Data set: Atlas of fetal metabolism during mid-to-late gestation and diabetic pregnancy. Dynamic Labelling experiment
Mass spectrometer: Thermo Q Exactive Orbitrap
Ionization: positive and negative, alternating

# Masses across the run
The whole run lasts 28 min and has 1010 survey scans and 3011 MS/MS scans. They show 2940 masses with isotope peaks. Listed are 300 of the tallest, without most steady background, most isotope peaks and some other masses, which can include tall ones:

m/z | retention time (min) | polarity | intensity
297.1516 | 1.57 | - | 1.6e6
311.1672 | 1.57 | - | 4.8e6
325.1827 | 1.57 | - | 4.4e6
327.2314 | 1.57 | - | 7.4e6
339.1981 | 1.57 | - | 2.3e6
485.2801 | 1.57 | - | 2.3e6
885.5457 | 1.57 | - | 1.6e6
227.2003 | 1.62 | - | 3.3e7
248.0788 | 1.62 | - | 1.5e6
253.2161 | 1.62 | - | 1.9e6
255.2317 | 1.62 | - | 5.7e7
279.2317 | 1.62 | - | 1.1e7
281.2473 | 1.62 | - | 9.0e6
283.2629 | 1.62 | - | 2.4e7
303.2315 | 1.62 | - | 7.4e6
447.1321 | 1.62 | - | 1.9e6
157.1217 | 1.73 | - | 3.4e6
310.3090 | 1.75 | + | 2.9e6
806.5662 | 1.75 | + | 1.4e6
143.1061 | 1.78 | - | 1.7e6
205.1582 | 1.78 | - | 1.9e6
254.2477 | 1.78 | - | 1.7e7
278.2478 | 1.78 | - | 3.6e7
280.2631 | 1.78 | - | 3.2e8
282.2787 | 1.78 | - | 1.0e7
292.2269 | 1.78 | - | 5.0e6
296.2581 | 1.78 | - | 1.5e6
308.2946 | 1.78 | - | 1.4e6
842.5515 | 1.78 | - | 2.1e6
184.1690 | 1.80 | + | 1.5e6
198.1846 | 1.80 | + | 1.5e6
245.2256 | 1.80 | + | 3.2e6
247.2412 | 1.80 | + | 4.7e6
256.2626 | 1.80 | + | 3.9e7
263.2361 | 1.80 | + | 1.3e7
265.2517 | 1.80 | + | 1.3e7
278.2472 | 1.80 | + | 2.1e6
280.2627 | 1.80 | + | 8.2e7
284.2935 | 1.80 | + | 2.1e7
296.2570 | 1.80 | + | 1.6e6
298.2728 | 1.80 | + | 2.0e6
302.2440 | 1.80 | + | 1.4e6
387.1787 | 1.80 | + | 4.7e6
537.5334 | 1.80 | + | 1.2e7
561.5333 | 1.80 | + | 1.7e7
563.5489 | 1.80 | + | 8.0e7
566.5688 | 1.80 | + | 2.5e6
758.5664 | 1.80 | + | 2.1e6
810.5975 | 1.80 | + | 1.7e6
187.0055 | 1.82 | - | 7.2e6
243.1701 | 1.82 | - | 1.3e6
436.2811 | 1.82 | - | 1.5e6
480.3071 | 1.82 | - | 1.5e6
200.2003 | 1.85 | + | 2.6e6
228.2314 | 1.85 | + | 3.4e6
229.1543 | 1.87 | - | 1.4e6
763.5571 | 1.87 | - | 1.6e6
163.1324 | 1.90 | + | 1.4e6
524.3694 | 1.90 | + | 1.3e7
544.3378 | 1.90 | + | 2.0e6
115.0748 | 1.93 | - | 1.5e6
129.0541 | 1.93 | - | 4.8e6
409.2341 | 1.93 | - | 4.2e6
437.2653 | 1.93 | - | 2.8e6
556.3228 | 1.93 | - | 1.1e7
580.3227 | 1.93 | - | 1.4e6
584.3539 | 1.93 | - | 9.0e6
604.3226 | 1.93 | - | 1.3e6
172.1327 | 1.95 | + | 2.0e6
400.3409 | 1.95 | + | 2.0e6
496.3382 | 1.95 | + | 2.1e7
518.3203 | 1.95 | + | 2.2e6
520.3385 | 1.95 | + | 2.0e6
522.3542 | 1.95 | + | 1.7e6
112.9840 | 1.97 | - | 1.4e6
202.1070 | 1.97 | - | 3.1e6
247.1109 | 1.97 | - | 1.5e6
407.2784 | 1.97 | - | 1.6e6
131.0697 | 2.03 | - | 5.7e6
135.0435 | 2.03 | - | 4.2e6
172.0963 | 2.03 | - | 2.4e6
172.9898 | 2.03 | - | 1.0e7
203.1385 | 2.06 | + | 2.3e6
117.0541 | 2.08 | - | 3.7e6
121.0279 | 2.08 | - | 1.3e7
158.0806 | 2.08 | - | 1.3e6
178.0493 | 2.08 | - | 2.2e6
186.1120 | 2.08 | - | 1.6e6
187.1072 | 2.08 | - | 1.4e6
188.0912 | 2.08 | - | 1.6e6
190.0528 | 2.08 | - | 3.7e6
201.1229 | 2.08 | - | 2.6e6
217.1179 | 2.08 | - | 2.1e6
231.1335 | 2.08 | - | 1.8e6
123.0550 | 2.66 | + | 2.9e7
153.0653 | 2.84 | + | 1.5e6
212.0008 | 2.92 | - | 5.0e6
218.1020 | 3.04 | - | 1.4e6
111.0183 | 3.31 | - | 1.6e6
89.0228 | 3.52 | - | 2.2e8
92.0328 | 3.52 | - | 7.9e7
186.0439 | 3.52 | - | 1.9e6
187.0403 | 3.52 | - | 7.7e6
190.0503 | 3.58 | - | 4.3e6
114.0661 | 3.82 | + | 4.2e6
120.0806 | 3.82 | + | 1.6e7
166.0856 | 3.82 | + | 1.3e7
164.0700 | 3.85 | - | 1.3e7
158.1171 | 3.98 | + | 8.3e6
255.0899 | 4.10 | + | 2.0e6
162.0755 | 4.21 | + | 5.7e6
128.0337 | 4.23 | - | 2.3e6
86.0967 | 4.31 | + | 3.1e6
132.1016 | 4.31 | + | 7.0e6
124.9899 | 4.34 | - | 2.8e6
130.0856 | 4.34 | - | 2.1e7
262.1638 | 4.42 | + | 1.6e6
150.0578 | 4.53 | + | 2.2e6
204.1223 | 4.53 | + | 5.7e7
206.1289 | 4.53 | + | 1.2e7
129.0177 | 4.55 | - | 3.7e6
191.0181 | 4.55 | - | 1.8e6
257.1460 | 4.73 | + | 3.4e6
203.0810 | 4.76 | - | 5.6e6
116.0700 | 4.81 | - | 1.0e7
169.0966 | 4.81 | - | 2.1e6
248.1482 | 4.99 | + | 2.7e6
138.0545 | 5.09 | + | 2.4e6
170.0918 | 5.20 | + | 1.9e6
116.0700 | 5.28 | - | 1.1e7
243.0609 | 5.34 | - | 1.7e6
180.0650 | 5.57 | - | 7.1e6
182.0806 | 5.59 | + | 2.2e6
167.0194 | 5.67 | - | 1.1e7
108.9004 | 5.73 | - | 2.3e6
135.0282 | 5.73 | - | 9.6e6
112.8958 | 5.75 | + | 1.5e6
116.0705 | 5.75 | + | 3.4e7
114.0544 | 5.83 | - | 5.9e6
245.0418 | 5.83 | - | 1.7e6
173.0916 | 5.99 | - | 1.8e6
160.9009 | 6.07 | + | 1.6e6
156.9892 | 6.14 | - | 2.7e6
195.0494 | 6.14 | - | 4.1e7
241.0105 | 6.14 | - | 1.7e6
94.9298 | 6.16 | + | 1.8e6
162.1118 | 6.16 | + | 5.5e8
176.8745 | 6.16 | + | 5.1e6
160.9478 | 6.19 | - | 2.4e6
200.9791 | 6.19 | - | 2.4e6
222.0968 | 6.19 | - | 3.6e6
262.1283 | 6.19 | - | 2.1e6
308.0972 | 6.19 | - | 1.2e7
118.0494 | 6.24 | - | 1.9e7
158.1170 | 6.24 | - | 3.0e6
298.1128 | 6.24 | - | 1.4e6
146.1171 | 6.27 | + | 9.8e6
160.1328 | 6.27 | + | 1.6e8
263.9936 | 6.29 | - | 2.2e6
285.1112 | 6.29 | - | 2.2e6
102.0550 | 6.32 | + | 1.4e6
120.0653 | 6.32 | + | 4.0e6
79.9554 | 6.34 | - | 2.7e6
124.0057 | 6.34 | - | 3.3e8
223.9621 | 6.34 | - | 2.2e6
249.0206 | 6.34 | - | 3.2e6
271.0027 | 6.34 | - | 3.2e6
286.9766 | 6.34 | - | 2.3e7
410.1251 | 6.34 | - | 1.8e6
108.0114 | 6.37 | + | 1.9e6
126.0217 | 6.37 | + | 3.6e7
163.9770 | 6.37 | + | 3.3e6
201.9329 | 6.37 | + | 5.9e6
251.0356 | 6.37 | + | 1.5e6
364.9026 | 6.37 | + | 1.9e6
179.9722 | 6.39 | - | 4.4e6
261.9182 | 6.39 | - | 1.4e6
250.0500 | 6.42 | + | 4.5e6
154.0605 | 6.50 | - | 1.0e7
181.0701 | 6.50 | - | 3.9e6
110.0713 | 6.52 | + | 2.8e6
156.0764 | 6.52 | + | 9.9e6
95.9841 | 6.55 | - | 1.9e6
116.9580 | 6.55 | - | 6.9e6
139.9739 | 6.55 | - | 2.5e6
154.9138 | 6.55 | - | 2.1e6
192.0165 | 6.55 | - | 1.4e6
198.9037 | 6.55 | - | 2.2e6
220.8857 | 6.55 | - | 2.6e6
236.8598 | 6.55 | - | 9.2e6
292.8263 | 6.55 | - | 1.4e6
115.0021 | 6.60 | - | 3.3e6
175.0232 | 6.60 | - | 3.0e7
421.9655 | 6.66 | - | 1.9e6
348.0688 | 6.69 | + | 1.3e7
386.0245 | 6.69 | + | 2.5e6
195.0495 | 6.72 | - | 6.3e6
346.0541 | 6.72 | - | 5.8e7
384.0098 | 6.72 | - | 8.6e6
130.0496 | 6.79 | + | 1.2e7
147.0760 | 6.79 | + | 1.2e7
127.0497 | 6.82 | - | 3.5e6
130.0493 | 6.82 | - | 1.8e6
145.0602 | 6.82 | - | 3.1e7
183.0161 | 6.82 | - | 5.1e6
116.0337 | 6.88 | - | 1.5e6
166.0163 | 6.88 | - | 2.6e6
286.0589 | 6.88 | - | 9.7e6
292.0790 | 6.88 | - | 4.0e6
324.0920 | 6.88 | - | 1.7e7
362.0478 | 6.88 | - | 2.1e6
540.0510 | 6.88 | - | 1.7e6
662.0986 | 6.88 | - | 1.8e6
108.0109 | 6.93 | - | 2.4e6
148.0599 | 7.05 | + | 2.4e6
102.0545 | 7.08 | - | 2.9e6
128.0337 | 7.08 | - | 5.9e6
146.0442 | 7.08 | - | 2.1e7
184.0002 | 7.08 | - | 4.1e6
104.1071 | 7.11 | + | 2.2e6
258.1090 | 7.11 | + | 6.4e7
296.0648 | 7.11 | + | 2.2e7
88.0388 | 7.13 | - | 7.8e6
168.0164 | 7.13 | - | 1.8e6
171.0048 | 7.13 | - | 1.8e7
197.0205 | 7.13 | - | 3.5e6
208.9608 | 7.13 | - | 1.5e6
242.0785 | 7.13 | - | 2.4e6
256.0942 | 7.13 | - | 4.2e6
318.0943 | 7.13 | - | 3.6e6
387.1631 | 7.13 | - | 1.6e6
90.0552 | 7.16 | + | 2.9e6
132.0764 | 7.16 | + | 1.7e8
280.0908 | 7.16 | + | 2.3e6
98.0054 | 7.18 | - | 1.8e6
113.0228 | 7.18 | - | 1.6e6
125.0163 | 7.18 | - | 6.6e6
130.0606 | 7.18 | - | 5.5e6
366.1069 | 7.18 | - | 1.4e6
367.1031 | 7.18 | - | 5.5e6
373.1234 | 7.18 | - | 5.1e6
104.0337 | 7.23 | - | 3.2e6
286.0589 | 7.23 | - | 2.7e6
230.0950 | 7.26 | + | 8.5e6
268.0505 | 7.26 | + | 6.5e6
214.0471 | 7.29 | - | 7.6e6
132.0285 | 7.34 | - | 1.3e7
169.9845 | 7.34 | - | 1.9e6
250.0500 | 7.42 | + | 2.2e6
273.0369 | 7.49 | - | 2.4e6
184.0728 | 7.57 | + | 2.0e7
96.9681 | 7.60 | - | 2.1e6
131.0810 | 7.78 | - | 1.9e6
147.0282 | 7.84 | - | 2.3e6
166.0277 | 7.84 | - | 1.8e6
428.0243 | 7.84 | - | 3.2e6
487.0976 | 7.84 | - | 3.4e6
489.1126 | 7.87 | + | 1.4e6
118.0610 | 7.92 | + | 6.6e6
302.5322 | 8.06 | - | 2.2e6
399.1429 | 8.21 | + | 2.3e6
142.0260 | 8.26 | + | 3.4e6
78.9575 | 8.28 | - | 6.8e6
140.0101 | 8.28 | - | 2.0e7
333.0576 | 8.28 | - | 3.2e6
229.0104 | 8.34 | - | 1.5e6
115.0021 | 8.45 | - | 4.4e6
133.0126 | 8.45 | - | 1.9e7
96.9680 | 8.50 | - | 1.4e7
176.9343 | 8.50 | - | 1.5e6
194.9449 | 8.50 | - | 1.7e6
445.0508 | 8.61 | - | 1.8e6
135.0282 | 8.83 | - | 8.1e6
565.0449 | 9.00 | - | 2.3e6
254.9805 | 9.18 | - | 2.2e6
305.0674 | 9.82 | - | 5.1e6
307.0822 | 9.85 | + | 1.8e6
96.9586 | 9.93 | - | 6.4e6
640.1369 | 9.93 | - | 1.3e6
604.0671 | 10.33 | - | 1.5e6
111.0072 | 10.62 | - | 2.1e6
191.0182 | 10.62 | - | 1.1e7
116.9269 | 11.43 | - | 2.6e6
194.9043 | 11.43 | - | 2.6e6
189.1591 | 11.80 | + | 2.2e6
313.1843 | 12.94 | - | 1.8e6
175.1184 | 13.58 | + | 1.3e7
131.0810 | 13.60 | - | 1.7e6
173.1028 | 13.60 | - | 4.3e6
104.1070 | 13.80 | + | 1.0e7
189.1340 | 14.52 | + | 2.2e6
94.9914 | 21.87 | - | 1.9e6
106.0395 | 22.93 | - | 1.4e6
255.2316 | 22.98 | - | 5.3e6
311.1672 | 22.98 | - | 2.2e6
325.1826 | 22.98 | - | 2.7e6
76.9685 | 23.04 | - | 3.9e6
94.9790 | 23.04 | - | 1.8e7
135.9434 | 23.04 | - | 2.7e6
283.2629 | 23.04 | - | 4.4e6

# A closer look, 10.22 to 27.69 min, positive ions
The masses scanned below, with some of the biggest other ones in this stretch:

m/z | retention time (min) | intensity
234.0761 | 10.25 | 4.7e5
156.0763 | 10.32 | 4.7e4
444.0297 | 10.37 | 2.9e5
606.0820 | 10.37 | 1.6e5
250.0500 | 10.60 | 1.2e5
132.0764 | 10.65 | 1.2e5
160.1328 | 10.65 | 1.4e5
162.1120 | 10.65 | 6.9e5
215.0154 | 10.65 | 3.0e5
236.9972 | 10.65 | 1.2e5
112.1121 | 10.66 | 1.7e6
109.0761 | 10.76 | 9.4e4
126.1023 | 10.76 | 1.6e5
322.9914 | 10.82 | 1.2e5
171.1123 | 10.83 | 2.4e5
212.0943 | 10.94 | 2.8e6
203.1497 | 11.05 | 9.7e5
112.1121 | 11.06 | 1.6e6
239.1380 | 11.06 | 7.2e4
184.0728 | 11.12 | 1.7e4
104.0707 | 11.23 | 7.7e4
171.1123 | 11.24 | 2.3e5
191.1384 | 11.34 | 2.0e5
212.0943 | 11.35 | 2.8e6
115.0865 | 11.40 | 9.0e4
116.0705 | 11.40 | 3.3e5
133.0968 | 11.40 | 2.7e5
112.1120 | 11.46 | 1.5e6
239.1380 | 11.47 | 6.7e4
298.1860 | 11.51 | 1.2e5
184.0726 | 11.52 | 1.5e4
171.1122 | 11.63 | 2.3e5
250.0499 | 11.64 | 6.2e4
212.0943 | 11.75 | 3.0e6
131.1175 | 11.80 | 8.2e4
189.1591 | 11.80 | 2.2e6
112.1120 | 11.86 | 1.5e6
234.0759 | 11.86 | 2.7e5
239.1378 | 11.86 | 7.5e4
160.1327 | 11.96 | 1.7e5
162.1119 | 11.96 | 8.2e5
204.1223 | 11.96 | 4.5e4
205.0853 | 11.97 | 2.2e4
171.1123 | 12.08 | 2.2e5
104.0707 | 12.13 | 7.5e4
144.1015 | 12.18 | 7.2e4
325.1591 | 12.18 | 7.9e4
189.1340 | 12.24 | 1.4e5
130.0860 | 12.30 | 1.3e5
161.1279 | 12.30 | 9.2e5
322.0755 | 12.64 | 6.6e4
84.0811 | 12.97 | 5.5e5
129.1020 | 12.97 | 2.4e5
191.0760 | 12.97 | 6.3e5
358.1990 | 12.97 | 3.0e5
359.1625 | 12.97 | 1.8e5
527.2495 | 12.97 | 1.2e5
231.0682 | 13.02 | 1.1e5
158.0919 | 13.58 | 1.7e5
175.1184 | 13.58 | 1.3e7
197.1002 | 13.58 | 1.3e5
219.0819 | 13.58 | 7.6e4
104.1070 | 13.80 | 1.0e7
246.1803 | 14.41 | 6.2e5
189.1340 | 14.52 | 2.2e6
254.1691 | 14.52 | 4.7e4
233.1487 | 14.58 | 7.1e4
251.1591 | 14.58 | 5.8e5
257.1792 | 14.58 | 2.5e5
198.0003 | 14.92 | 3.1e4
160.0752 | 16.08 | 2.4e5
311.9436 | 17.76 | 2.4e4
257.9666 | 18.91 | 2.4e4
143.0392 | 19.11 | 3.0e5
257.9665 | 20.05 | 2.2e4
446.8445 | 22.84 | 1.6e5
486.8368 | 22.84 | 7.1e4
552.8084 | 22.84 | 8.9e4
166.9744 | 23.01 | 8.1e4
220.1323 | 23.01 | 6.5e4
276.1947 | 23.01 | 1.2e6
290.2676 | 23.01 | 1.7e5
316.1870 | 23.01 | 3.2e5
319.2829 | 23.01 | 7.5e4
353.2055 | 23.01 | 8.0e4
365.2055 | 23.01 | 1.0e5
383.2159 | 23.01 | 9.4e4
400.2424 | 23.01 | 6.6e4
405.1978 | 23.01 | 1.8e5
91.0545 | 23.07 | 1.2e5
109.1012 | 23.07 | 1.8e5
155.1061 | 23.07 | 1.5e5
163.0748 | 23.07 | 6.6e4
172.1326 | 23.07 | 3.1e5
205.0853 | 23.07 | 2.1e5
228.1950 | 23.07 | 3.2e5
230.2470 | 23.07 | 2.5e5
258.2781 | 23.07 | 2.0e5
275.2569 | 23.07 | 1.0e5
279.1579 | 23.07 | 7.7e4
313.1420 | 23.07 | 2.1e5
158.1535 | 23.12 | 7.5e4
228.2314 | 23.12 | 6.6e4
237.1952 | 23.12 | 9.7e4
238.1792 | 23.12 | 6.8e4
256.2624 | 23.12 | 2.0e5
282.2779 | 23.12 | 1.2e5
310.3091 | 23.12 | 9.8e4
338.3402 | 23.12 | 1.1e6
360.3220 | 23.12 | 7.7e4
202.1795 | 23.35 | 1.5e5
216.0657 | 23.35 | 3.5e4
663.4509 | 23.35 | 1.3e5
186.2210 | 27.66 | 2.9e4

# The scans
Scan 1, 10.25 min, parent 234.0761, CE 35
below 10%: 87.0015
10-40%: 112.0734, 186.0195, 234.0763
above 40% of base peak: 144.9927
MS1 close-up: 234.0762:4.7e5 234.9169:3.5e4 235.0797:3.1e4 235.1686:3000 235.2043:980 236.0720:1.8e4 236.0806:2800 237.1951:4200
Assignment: [M+Na]+ of C7H17NO4S; best candidate, uncertain: C[N+](C)(CCO)CCCS(=O)(=O)[O-]. Likely class: Organic sulfonic acids and derivatives.
Candidates for C7H17NO4S [M+Na]+, with the chance of each:
- C[N+](C)(CCO)CCCS(=O)(=O)[O-], p=0.53
- other, p=0.47
Assigned peaks:
- 112.0734 C4H11NNaO+ (C3H6O3S lost)
- 144.9927 C3H6NaO3S+ (C4H11NO lost)
- 234.0763 C7H17NNaO4S+ precursor

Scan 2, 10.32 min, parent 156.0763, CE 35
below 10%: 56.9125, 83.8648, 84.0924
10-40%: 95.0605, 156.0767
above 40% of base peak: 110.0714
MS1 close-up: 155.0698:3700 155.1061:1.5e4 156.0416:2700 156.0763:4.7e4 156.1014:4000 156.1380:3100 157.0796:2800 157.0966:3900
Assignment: C6H10N3O2+; most likely C6H9N3O2 as [M+H]+. No structure assigned.
Candidates for C6H9N3O2 [M+H]+, with the chance of each:
- histidine, NC(Cc1c[nH]cn1)C(=O)O, p=0.38
- Cc1ncc(N)n1CC(=O)O (in silico), p=0.05
- 3-Imidazolyl-alanine, NC(Cc1ncc[nH]1)C(=O)O, p=0.04
- other, p=0.53
Assigned peaks:
- 95.0605 C5H7N2+ (CH3NO2 lost)
- 110.0714 C5H8N3+ (CH2O2 lost)
- 156.0767 C6H10N3O2+ precursor

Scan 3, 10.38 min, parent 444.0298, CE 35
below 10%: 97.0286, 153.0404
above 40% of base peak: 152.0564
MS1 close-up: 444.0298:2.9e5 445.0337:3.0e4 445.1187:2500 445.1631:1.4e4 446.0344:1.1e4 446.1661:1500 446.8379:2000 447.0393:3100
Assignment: Likely Guanosine diphosphate, Nc1nc(=O)c2ncn(C3OC(COP(=O)(O)OP(=O)(O)O)C(O)C3O)c2[nH]1 (C10H15N5O11P2, [M+H]+). Likely class: Purine nucleotides.
Candidates for C10H15N5O11P2 [M+H]+, with the chance of each:
- Guanosine diphosphate, Nc1nc(=O)c2ncn(C3OC(COP(=O)(O)OP(=O)(O)O)C(O)C3O)c2[nH]1, p=0.74
- other, p=0.26
Assigned peaks:
- 97.0286 C5H5O2+
- 152.0564 C5H6N5O+ protonated guanine

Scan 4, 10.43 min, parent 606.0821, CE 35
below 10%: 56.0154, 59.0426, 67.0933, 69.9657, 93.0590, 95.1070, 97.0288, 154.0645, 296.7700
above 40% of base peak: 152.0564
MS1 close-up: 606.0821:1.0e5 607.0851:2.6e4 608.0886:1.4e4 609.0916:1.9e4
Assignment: [M+H]+ of C16H25N5O16P2; a weak lead is Guanosine diphosphate mannose, Nc1nc2c(ncn2C2OC(COP(=O)(O)OP(=O)(O)OC3OC(CO)C(O)C(O)C3O)C(O)C2O)c(=O)[nH]1 or something close to it. Likely class: Purine nucleotides.
Assigned peaks:
- 152.0564 C5H6N5O+

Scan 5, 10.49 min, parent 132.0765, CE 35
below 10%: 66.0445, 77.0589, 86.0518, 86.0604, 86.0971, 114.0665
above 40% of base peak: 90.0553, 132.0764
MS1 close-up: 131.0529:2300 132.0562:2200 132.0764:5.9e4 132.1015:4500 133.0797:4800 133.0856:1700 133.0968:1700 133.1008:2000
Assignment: Likely Creatine, CN(CC(=O)O)C(=N)N (C4H9N3O2, [M+H]+). Likely class: Carboxylic acids and derivatives.
Candidates for C4H9N3O2 [M+H]+, with the chance of each:
- Creatine, CN(CC(=O)O)C(=N)N, p=0.87
- other, p=0.13
Assigned peaks:
- 90.0553 C3H8NO2+ (CH2N2 lost)
- 114.0665 C4H8N3O+ (H2O lost)
- 132.0764 C4H10N3O2+ precursor

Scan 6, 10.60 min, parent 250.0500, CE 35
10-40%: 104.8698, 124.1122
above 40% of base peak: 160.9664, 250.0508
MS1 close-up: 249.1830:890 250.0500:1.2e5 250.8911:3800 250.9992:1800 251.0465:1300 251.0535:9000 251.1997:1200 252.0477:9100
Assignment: Composition C7H17KNO4S+; not identified further. This ion alone may not settle the call.
Assigned peaks:
- 160.9664 C3H6KO3S+ (C4H11NO lost)
- 250.0508 C7H17KNO4S+ precursor

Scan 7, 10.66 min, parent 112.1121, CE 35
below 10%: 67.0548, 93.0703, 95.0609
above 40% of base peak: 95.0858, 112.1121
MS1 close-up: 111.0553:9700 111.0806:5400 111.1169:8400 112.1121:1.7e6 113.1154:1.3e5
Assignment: Composition C7H14N+; not identified further.
Assigned peaks:
- 67.0548 C5H7+ (C2H7N lost)
- 95.0858 C7H11+ (NH3 lost)
- 112.1121 C7H14N+ precursor

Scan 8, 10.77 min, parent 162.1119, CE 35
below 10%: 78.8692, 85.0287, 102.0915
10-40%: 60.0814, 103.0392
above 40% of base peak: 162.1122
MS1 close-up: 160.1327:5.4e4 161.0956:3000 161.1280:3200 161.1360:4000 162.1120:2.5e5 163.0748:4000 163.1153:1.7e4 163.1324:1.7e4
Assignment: Composition C7H16NO3+; not identified further.
Assigned peaks:
- 60.0814 C3H10N+ (C4H6O3 lost)
- 85.0287 C4H5O2+
- 102.0915 C5H12NO+ (C2H4O2 lost)
- 103.0392 C4H7O3+ (C3H9N lost)
- 162.1122 C7H16NO3+ precursor

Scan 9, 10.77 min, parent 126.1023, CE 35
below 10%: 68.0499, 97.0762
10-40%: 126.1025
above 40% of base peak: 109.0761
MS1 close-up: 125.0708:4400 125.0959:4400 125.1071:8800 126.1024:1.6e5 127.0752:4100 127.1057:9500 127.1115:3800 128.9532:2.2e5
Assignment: C6H12N3+; most likely C6H11N3 as [M+H]+. No structure assigned. Likely class: Organonitrogen compounds.
Assigned peaks:
- 97.0762 C5H9N2+ (CH3N lost)
- 109.0761 C6H9N2+ (NH3 lost)
- 126.1025 C6H12N3+ precursor

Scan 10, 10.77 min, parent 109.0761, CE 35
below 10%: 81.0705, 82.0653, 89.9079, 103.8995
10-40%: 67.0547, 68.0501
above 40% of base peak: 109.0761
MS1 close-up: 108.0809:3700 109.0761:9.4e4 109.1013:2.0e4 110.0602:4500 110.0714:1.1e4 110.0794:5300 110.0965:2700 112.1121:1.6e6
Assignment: Appears at about the same time as scan 9, and the two masses fit one molecule, C6H11N3, as [M+H]+ there and [M+H-NH3]+ here. So this ion is probably C6H9N2+.
Assigned peaks:
- 67.0547 C5H7+ (CH2N2 lost)
- 68.0501 C4H6N+ (C2H3N lost)
- 82.0653 C5H8N+ (HCN lost)
- 109.0761 C6H9N2+ precursor

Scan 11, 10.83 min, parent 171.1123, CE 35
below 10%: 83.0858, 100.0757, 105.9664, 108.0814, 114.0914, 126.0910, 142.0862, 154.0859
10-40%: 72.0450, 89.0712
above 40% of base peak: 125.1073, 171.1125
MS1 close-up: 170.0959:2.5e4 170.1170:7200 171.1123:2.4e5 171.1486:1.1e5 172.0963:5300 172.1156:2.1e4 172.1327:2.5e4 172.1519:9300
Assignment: Composition C8H15N2O2+; not identified further.
Assigned peaks:
- 72.0450 C3H6NO+ (C5H9NO lost)
- 83.0858 C6H11+ (C2H4N2O2 lost)
- 89.0712 C3H9N2O+ (C5H6O lost)
- 100.0757 C5H10NO+ (C3H5NO lost)
- 114.0914 C6H12NO+ (C2H3NO lost)
- 125.1073 C7H13N2+ (CH2O2 lost)
- 126.0910 C7H12NO+ (CH3NO lost)
- 142.0862 C7H12NO2+ (CH3N lost)
- 154.0859 C8H12NO2+ (NH3 lost)
- 171.1125 C8H15N2O2+ precursor

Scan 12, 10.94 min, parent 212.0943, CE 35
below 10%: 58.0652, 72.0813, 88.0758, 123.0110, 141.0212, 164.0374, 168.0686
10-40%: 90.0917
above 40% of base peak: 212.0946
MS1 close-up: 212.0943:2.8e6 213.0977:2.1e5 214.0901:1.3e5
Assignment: Composition C7H18NO4S+; not identified further. Likely class: Organic sulfonic acids and derivatives.
Assigned peaks:
- 58.0652 C3H8N+ (C4H10O4S lost)
- 72.0813 C4H10N+ (C3H8O4S lost)
- 88.0758 C4H10NO+ (C3H8O3S lost)
- 90.0917 C4H12NO+ (C3H6O3S lost)
- 123.0110 C3H7O3S+ (C4H11NO lost)
- 141.0212 C3H9O4S+ (C4H9N lost)
- 164.0374 C5H10NO3S+
- 168.0686 C5H14NO3S+ (C2H4O lost)
- 212.0946 C7H18NO4S+ precursor

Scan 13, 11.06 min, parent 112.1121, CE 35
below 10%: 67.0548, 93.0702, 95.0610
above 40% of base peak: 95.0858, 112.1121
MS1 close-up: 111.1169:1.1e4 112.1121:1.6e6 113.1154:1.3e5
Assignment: Composition C7H14N+; not identified further.
Assigned peaks:
- 67.0548 C5H7+ (C2H7N lost)
- 95.0858 C7H11+ (NH3 lost)
- 112.1121 C7H14N+ precursor

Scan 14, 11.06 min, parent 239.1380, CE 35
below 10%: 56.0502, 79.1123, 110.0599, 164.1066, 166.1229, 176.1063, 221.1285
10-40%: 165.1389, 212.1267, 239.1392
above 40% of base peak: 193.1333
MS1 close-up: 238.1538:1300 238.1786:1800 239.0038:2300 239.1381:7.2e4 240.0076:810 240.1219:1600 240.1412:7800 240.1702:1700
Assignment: Composition C12H19N2O3+; not identified further. Likely class: Carboxylic acids and derivatives.
Candidates for C12H18N2O3 [M+H]+, with the chance of each:
- O=C(O)C1C2CNCC(C2)C2CCCC(=O)N21, p=0.04
- 2-amino-6-(2-formyl-5-methylpyrrol-1-yl)hexanoic acid, Cc1ccc(C=O)n1CCCCC(N)C(=O)O (in silico), p=0.04
- O=C(O)C1CC2(CN1)CC1(CCCC1)NC2=O, p=0.03
- other, p=0.89
Assigned peaks:
- 165.1389 C10H17N2+ (C2H2O3 lost)
- 166.1229 C10H16NO+ (C2H3NO2 lost)
- 176.1063 C11H14NO+ (CH5NO2 lost)
- 193.1333 C11H17N2O+ (CH2O2 lost)
- 221.1285 C12H17N2O2+ (H2O lost)
- 239.1392 C12H19N2O3+ precursor

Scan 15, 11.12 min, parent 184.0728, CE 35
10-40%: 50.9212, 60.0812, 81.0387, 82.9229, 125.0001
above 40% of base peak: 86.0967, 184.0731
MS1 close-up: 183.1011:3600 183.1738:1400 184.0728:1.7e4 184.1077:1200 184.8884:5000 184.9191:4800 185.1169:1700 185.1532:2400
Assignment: Composition C5H15NO4P+; not identified further. Likely class: Organic phosphoric acids and derivatives.
Assigned peaks:
- 60.0812 C3H10N+ (C2H5O4P lost)
- 86.0967 C5H12N+ (H3PO4 lost)
- 125.0001 C2H6O4P+ (C3H9N lost)
- 184.0731 C5H15NO4P+ precursor

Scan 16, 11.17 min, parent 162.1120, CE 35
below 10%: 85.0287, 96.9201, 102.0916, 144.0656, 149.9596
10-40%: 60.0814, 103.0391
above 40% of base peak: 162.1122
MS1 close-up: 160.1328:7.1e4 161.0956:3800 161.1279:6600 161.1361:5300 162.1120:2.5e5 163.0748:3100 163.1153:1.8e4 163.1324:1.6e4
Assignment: Composition C7H16NO3+; not identified further.
Assigned peaks:
- 60.0814 C3H10N+ (C4H6O3 lost)
- 85.0287 C4H5O2+
- 102.0916 C5H12NO+ (C2H4O2 lost)
- 103.0391 C4H7O3+ (C3H9N lost)
- 162.1122 C7H16NO3+ precursor

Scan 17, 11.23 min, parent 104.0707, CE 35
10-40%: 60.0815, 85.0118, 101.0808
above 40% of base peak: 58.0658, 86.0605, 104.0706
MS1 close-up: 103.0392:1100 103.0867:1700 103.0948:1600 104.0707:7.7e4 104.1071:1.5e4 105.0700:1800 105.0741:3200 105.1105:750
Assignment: Composition C4H10NO2+; not identified further.
Candidates for C4H9NO2 [M+H]+, with the chance of each:
- 3-amino-1-hydroxybutan-2-one, CC(N)C(=O)CO, p=0.07
- 1-hydroxy-1-(methylamino)propan-2-one, CNC(O)C(C)=O, p=0.05
- other, p=0.88
Assigned peaks:
- 58.0658 C3H8N+ (CH2O2 lost)
- 60.0815 C3H10N+ (CO2 lost)
- 86.0605 C4H8NO+ (H2O lost)
- 104.0706 C4H10NO2+ precursor

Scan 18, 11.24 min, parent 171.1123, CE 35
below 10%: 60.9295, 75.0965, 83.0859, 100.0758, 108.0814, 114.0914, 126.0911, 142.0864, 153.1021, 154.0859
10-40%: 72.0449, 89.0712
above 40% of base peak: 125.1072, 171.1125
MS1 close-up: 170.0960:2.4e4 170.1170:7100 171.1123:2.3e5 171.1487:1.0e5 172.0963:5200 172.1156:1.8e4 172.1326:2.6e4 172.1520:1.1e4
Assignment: Composition C8H15N2O2+; not identified further.
Assigned peaks:
- 72.0449 C3H6NO+ (C5H9NO lost)
- 83.0859 C6H11+ (C2H4N2O2 lost)
- 89.0712 C3H9N2O+ (C5H6O lost)
- 100.0758 C5H10NO+ (C3H5NO lost)
- 114.0914 C6H12NO+ (C2H3NO lost)
- 125.1072 C7H13N2+ (CH2O2 lost)
- 126.0911 C7H12NO+ (CH3NO lost)
- 142.0864 C7H12NO2+ (CH3N lost)
- 154.0859 C8H12NO2+ (NH3 lost)
- 171.1125 C8H15N2O2+ precursor

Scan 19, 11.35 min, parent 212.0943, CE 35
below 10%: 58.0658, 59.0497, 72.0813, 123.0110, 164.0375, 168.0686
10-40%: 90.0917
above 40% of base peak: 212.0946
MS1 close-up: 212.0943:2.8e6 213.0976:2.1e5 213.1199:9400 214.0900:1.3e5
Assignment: Composition C7H18NO4S+; not identified further. Likely class: Organic sulfonic acids and derivatives.
Assigned peaks:
- 58.0658 C3H8N+ (C4H10O4S lost)
- 59.0497 C3H7O+ (C4H11NO3S lost)
- 72.0813 C4H10N+ (C3H8O4S lost)
- 90.0917 C4H12NO+ (C3H6O3S lost)
- 123.0110 C3H7O3S+ (C4H11NO lost)
- 164.0375 C5H10NO3S+
- 168.0686 C5H14NO3S+ (C2H4O lost)
- 212.0946 C7H18NO4S+ precursor

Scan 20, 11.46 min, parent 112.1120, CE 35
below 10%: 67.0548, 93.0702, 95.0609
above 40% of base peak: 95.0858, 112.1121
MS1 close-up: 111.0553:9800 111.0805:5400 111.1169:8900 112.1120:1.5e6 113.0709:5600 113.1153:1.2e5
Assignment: Composition C7H14N+; not identified further.
Assigned peaks:
- 67.0548 C5H7+ (C2H7N lost)
- 95.0858 C7H11+ (NH3 lost)
- 112.1121 C7H14N+ precursor

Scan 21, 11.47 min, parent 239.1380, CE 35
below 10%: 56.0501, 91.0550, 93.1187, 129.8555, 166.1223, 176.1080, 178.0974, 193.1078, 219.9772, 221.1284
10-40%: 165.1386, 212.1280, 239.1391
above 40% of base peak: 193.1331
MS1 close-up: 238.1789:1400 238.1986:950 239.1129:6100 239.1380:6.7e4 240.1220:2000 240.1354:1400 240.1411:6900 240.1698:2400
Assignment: Composition C12H19N2O3+; not identified further. Likely class: Carboxylic acids and derivatives.
Candidates for C12H18N2O3 [M+H]+, with the chance of each:
- O=C(O)C1C2CNCC(C2)C2CCCC(=O)N21, p=0.04
- 2-amino-6-(2-formyl-5-methylpyrrol-1-yl)hexanoic acid, Cc1ccc(C=O)n1CCCCC(N)C(=O)O (in silico), p=0.04
- O=C(O)C1CC2(CN1)CC1(CCCC1)NC2=O, p=0.03
- other, p=0.89
Assigned peaks:
- 56.0501 C3H6N+ (C9H13NO3 lost)
- 165.1386 C10H17N2+ (C2H2O3 lost)
- 166.1223 C10H16NO+ (C2H3NO2 lost)
- 176.1080 C11H14NO+ (CH5NO2 lost)
- 193.1331 C11H17N2O+ (CH2O2 lost)
- 212.1280 C11H18NO3+ (HCN lost)
- 221.1284 C12H17N2O2+ (H2O lost)
- 239.1391 C12H19N2O3+ precursor

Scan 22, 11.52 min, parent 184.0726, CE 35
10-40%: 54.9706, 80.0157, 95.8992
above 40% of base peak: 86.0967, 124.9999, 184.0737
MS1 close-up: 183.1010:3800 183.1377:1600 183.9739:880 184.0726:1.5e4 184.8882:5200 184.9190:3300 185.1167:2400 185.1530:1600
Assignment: Composition C5H15NO4P+; not identified further. Likely class: Organic phosphoric acids and derivatives.
Assigned peaks:
- 86.0967 C5H12N+ (H3PO4 lost)
- 124.9999 C2H6O4P+ (C3H9N lost)
- 184.0737 C5H15NO4P+ precursor

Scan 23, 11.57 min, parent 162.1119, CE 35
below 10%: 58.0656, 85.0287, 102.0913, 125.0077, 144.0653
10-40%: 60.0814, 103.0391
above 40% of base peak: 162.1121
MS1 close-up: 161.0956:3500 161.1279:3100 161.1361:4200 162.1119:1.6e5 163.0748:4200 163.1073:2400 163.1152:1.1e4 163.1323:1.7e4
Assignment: Composition C7H16NO3+; not identified further.
Assigned peaks:
- 60.0814 C3H10N+ (C4H6O3 lost)
- 85.0287 C4H5O2+
- 102.0913 C5H12NO+ (C2H4O2 lost)
- 103.0391 C4H7O3+ (C3H9N lost)
- 162.1121 C7H16NO3+ precursor

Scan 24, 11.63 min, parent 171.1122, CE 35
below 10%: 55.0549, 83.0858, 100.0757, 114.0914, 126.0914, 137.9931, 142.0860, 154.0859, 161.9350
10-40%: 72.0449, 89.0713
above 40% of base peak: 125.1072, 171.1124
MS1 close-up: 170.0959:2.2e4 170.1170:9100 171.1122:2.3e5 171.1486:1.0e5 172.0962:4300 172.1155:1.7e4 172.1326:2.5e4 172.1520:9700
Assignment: Composition C8H15N2O2+; not identified further.
Assigned peaks:
- 72.0449 C3H6NO+ (C5H9NO lost)
- 83.0858 C6H11+ (C2H4N2O2 lost)
- 89.0713 C3H9N2O+ (C5H6O lost)
- 100.0757 C5H10NO+ (C3H5NO lost)
- 114.0914 C6H12NO+ (C2H3NO lost)
- 125.1072 C7H13N2+ (CH2O2 lost)
- 126.0914 C7H12NO+ (CH3NO lost)
- 142.0860 C7H12NO2+ (CH3N lost)
- 154.0859 C8H12NO2+ (NH3 lost)
- 171.1124 C8H15N2O2+ precursor

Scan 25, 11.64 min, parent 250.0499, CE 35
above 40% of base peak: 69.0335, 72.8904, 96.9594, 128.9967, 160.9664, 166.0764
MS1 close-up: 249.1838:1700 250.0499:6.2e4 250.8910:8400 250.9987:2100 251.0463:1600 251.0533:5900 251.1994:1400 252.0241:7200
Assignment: Composition C7H17KNO4S+; not identified further. This ion alone may not settle the call.
Assigned peaks:
- 69.0335 C4H5O+
- 96.9594 HO4S+ (C7H16KN lost)
- 128.9967 C6H4KN+•
- 160.9664 C3H6KO3S+ (C4H11NO lost)

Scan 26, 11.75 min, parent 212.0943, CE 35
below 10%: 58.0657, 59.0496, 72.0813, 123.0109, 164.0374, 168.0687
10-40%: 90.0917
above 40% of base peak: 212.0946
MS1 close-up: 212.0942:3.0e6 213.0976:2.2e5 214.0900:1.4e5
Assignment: Composition C7H18NO4S+; not identified further. Likely class: Organic sulfonic acids and derivatives.
Assigned peaks:
- 58.0657 C3H8N+ (C4H10O4S lost)
- 59.0496 C3H7O+ (C4H11NO3S lost)
- 72.0813 C4H10N+ (C3H8O4S lost)
- 90.0917 C4H12NO+ (C3H6O3S lost)
- 123.0109 C3H7O3S+ (C4H11NO lost)
- 164.0374 C5H10NO3S+
- 168.0687 C5H14NO3S+ (C2H4O lost)
- 212.0946 C7H18NO4S+ precursor

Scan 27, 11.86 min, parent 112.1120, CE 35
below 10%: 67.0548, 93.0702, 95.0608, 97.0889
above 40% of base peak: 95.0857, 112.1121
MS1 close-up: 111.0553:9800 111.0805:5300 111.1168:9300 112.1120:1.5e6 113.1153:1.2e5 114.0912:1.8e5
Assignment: Composition C7H14N+; not identified further.
Assigned peaks:
- 67.0548 C5H7+ (C2H7N lost)
- 95.0857 C7H11+ (NH3 lost)
- 112.1121 C7H14N+ precursor

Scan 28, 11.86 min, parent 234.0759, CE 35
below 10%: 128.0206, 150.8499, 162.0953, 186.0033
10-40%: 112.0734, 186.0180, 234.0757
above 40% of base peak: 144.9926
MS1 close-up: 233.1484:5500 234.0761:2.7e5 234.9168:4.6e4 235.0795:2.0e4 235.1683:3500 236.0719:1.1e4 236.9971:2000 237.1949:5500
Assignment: [M+Na]+ of C7H17NO4S; best candidate, uncertain: C[N+](C)(CCO)CCCS(=O)(=O)[O-]. Likely class: Organic sulfonic acids and derivatives.
Candidates for C7H17NO4S [M+Na]+, with the chance of each:
- C[N+](C)(CCO)CCCS(=O)(=O)[O-], p=0.52
- other, p=0.48
Assigned peaks:
- 112.0734 C4H11NNaO+ (C3H6O3S lost)
- 144.9926 C3H6NaO3S+ (C4H11NO lost)
- 234.0757 C7H17NNaO4S+ precursor

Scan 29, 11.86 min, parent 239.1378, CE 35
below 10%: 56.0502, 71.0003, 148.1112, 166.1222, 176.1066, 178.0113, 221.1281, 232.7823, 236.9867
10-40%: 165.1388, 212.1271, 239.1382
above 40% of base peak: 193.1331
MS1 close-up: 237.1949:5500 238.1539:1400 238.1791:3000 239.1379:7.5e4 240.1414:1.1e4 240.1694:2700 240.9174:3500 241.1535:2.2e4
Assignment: Composition C12H19N2O3+; not identified further. Likely class: Carboxylic acids and derivatives.
Candidates for C12H18N2O3 [M+H]+, with the chance of each:
- O=C(O)C1C2CNCC(C2)C2CCCC(=O)N21, p=0.04
- 2-amino-6-(2-formyl-5-methylpyrrol-1-yl)hexanoic acid, Cc1ccc(C=O)n1CCCCC(N)C(=O)O (in silico), p=0.04
- O=C(O)C1CC2(CN1)CC1(CCCC1)NC2=O, p=0.03
- other, p=0.89
Assigned peaks:
- 56.0502 C3H6N+ (C9H13NO3 lost)
- 148.1112 C10H14N+ (C2H5NO3 lost)
- 165.1388 C10H17N2+ (C2H2O3 lost)
- 166.1222 C10H16NO+ (C2H3NO2 lost)
- 176.1066 C11H14NO+ (CH5NO2 lost)
- 193.1331 C11H17N2O+ (CH2O2 lost)
- 212.1271 C11H18NO3+ (HCN lost)
- 221.1281 C12H17N2O2+ (H2O lost)
- 239.1382 C12H19N2O3+ precursor

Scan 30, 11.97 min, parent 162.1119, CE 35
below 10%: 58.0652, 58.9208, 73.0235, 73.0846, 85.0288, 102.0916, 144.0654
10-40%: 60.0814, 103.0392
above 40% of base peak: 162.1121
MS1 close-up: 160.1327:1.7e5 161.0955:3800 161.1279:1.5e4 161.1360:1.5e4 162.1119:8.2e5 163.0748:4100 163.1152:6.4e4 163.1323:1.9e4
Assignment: Composition C7H16NO3+; not identified further.
Assigned peaks:
- 60.0814 C3H10N+ (C4H6O3 lost)
- 85.0288 C4H5O2+
- 102.0916 C5H12NO+ (C2H4O2 lost)
- 103.0392 C4H7O3+ (C3H9N lost)
- 162.1121 C7H16NO3+ precursor

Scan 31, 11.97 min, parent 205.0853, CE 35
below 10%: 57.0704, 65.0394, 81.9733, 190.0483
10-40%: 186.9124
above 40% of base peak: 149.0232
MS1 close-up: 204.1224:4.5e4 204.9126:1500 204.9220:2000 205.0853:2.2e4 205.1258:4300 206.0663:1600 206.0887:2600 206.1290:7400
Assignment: Composition C12H13O3+; not identified further. Likely class: Benzene and substituted derivatives.
Assigned peaks:
- 57.0704 C4H9+ (C8H4O3 lost)
- 65.0394 C5H5+ (C7H8O3 lost)
- 149.0232 C8H5O3+ (C4H8 lost)

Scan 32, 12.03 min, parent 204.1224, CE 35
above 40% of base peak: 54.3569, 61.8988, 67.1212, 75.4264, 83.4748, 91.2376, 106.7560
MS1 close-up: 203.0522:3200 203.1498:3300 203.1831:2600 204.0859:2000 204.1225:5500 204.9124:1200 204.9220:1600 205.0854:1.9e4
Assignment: Composition C9H18NO4+; not identified further. A better scan would help confirm this. Some main peaks are unassigned, so the spectrum may be mixed.

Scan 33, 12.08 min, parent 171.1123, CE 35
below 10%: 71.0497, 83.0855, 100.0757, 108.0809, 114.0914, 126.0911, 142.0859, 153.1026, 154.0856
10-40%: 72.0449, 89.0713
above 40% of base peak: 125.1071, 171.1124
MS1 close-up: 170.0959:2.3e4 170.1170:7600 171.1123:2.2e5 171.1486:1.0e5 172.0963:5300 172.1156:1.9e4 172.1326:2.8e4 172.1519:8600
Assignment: Composition C8H15N2O2+; not identified further.
Assigned peaks:
- 72.0449 C3H6NO+ (C5H9NO lost)
- 83.0855 C6H11+ (C2H4N2O2 lost)
- 89.0713 C3H9N2O+ (C5H6O lost)
- 100.0757 C5H10NO+ (C3H5NO lost)
- 108.0809 C7H10N+ (CH5NO2 lost)
- 114.0914 C6H12NO+ (C2H3NO lost)
- 125.1071 C7H13N2+ (CH2O2 lost)
- 126.0911 C7H12NO+ (CH3NO lost)
- 142.0859 C7H12NO2+ (CH3N lost)
- 154.0856 C8H12NO2+ (NH3 lost)
- 171.1124 C8H15N2O2+ precursor

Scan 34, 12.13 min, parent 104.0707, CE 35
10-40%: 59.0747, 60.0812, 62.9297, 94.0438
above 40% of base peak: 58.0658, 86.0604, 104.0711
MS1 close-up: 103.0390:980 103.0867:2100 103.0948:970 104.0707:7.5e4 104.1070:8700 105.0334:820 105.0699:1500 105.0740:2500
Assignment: C4H10NO2+; most likely C4H9NO2 as [M+H]+. No structure assigned. Likely class: Carboxylic acids and derivatives.
Candidates for C4H9NO2 [M+H]+, with the chance of each:
- 3-aminoisobutanoic acid, CC(CN)C(=O)O, p=0.23
- other, p=0.77
Assigned peaks:
- 58.0658 C3H8N+ (CH2O2 lost)
- 60.0812 C3H10N+ (CO2 lost)
- 86.0604 C4H8NO+ (H2O lost)
- 104.0711 C4H10NO2+ precursor

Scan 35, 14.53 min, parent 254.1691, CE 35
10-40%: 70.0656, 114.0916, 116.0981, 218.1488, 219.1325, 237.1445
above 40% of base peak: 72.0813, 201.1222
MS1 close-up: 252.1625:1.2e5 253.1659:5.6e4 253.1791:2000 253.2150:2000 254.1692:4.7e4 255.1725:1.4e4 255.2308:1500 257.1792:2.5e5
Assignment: Losses from the precursor: NH3 to 237.1445, H2O + NH3 to 219.1325, 2 H2O to 218.1488. Small ions: 72.0813 C4H10N+, 70.0656 C4H8N+. Often a marker: 70.0656 (proline immonium); isomers are possible.

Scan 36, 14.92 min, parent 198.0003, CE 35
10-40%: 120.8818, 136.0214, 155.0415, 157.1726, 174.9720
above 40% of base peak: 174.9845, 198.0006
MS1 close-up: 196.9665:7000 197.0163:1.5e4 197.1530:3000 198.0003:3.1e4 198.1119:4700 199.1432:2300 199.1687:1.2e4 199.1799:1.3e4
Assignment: Likely inorganic or metal-containing ion.

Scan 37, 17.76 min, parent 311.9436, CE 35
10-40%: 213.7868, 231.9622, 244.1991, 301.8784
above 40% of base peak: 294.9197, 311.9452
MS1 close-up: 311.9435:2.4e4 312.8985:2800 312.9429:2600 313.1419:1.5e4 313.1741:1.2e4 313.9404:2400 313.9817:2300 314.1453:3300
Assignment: Likely inorganic or metal-containing ion.

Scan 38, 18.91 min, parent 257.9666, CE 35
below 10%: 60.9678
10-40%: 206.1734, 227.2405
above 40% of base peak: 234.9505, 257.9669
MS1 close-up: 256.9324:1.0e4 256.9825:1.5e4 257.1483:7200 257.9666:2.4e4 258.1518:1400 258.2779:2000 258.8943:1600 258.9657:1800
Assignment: Likely inorganic or metal-containing ion.

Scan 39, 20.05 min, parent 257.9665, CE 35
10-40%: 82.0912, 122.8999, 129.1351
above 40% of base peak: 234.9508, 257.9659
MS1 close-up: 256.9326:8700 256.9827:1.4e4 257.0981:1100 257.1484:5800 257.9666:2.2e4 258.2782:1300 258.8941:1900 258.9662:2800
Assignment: Likely inorganic or metal-containing ion.

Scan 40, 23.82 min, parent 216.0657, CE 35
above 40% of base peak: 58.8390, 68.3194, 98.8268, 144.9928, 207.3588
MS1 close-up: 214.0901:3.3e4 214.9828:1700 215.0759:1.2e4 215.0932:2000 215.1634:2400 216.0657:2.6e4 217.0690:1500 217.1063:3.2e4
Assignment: Composition C7H15NNaO3S+; not identified further. This ion alone may not settle the call. Some main peaks are unassigned, so the spectrum may be mixed.

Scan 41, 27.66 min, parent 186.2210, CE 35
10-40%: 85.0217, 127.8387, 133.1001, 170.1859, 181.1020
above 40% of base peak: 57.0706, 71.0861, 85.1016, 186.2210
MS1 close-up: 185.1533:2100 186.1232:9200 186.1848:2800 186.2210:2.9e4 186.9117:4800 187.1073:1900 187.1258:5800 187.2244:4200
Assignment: Composition C12H28N+; not identified further. A better scan would help confirm this.
Assigned peaks:
- 57.0706 C4H9+ (C8H19N lost)
- 71.0861 C5H11+ (C7H17N lost)
- 85.1016 C6H13+ (C6H15N lost)
- 186.2210 C12H28N+ precursor

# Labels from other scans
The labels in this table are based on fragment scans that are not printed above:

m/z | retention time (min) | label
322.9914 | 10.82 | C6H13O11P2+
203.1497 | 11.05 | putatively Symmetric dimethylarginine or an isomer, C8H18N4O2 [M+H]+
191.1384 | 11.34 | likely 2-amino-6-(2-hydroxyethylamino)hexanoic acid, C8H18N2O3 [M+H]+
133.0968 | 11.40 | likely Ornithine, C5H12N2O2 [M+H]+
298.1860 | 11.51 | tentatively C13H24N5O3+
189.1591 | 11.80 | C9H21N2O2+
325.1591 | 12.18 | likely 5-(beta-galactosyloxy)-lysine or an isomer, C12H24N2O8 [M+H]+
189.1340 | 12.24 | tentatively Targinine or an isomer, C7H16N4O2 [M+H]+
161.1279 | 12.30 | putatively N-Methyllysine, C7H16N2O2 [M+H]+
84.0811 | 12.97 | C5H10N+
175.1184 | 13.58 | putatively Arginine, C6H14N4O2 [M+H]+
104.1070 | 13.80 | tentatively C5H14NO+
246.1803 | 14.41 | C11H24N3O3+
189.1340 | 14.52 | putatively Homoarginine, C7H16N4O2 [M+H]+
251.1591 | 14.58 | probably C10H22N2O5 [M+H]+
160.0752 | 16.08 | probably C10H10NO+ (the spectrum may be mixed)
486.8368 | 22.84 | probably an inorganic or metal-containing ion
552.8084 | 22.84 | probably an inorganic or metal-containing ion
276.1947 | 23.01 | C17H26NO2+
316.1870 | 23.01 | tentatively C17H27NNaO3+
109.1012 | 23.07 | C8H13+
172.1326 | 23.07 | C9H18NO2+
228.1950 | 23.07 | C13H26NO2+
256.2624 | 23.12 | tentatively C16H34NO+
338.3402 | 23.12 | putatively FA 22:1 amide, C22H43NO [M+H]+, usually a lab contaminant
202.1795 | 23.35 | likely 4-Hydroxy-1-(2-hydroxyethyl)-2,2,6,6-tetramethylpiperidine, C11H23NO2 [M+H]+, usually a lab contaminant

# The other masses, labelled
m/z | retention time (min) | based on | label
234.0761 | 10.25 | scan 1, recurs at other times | tentatively C[N+](C)(CCO)CCCS(=O)(=O)[O-], C7H17NO4S [M+Na]+, usually a lab contaminant (perhaps background, or a peak's tail)
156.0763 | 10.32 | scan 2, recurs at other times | probably C6H9N3O2 [M+H]+ (perhaps background, or a peak's tail)
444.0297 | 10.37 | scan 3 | likely Guanosine diphosphate, C10H15N5O11P2 [M+H]+
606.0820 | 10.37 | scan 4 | tentatively Guanosine diphosphate mannose or an isomer, C16H25N5O16P2 [M+H]+
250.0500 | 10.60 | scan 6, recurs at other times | probably C7H17KNO4S+ (perhaps background, or a peak's tail)
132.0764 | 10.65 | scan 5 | likely Creatine, C4H9N3O2 [M+H]+
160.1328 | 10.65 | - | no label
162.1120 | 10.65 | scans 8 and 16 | C7H16NO3+
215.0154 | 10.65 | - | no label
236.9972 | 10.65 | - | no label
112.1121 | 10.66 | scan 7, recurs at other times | C7H14N+ (perhaps background, or a peak's tail)
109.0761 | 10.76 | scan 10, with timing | probably [M+H-NH3]+ of the molecule that gives 126.1023 (C6H11N3)
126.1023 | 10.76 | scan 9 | probably C6H11N3 [M+H]+
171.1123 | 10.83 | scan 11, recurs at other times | C8H15N2O2+ (perhaps background, or a peak's tail)
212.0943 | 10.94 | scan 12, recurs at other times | C7H18NO4S+ (perhaps background, or a peak's tail)
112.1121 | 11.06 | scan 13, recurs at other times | C7H14N+ (perhaps background, or a peak's tail)
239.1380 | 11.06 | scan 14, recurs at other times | C12H19N2O3+ (perhaps background, or a peak's tail)
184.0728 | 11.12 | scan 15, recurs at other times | C5H15NO4P+ (perhaps background, or a peak's tail)
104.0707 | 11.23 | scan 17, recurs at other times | C4H10NO2+ (perhaps background, or a peak's tail)
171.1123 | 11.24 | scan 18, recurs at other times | C8H15N2O2+ (perhaps background, or a peak's tail)
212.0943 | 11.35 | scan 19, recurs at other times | C7H18NO4S+ (perhaps background, or a peak's tail)
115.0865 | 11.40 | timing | probably [M+H-H2O]+ of the molecule that gives 133.0968 (likely Ornithine)
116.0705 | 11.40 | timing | probably [M+H-NH3]+ of the molecule that gives 133.0968 (likely Ornithine)
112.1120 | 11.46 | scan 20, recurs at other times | C7H14N+ (perhaps background, or a peak's tail)
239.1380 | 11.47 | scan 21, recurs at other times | C12H19N2O3+ (perhaps background, or a peak's tail)
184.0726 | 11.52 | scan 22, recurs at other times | C5H15NO4P+ (perhaps background, or a peak's tail)
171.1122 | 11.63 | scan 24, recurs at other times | C8H15N2O2+ (perhaps background, or a peak's tail)
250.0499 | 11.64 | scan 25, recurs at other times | probably C7H17KNO4S+ (perhaps background, or a peak's tail)
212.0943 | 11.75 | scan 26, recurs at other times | C7H18NO4S+ (perhaps background, or a peak's tail)
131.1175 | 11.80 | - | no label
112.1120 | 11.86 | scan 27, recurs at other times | C7H14N+ (perhaps background, or a peak's tail)
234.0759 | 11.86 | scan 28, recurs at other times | tentatively C[N+](C)(CCO)CCCS(=O)(=O)[O-], C7H17NO4S [M+Na]+, usually a lab contaminant (perhaps background, or a peak's tail)
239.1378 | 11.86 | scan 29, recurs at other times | C12H19N2O3+ (perhaps background, or a peak's tail)
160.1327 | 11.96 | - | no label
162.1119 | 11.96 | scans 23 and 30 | C7H16NO3+
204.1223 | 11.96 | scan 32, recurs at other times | probably C9H18NO4+ (the spectrum may be mixed) (perhaps background, or a peak's tail)
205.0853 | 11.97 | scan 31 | C12H13O3+
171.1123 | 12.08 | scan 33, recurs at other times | C8H15N2O2+ (perhaps background, or a peak's tail)
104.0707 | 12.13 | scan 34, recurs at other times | probably C4H9NO2 [M+H]+ (perhaps background, or a peak's tail)
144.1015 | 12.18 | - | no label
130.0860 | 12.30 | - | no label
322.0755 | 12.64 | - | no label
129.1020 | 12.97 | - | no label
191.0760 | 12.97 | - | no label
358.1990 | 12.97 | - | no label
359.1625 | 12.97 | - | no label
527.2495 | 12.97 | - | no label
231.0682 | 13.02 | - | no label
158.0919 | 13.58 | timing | probably [M+H-NH3]+ of the molecule that gives 175.1184 (putatively Arginine)
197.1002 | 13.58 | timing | probably [M+Na]+ of the molecule that gives 175.1184 (putatively Arginine)
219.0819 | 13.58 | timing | probably [M+2Na-H]+ of the molecule that gives 175.1184 (putatively Arginine)
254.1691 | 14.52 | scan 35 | no label
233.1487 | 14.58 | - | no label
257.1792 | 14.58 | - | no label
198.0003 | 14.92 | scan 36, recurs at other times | probably an inorganic or metal-containing ion (perhaps background, or a peak's tail)
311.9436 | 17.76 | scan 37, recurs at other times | probably an inorganic or metal-containing ion (perhaps background, or a peak's tail)
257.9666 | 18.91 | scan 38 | probably an inorganic or metal-containing ion
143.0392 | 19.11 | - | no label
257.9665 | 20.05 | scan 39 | probably an inorganic or metal-containing ion
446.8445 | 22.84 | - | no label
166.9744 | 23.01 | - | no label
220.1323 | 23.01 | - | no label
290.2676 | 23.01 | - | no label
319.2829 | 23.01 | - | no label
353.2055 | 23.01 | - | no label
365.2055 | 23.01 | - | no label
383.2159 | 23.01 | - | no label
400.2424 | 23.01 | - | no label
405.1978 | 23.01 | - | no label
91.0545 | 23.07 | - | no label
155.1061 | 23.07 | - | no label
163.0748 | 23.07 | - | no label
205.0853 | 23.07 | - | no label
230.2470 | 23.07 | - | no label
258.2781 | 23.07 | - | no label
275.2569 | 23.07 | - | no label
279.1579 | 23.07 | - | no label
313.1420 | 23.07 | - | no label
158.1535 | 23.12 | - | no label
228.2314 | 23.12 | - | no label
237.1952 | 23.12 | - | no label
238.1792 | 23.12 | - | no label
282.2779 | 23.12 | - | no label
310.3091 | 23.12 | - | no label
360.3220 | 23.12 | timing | probably [M+Na]+ of the molecule that gives 338.3402 (putatively FA 22:1 amide), usually a lab contaminant
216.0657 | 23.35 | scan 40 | probably C7H15NNaO3S+ (the spectrum may be mixed)
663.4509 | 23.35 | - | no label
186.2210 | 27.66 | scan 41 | probably C12H28N+

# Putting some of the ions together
- At 10.76 min, 2 masses probably come from one molecule, C6H11N3: 126.1023 [M+H]+ and 109.0761 [M+H-NH3]+.
- At 11.40 min, 3 masses probably come from one molecule, likely Ornithine (C5H12N2O2): 133.0968 [M+H]+, 115.0865 [M+H-H2O]+ and 116.0705 [M+H-NH3]+.
- At 13.58 min, 4 masses probably come from one molecule, putatively Arginine (C6H14N4O2): 175.1184 [M+H]+, 197.1002 [M+Na]+, 219.0819 [M+2Na-H]+ and 158.0919 [M+H-NH3]+.
- At 23.12 min, 2 masses probably come from one molecule, putatively FA 22:1 amide (C22H43NO), usually a lab contaminant: 338.3402 [M+H]+ and 360.3220 [M+Na]+.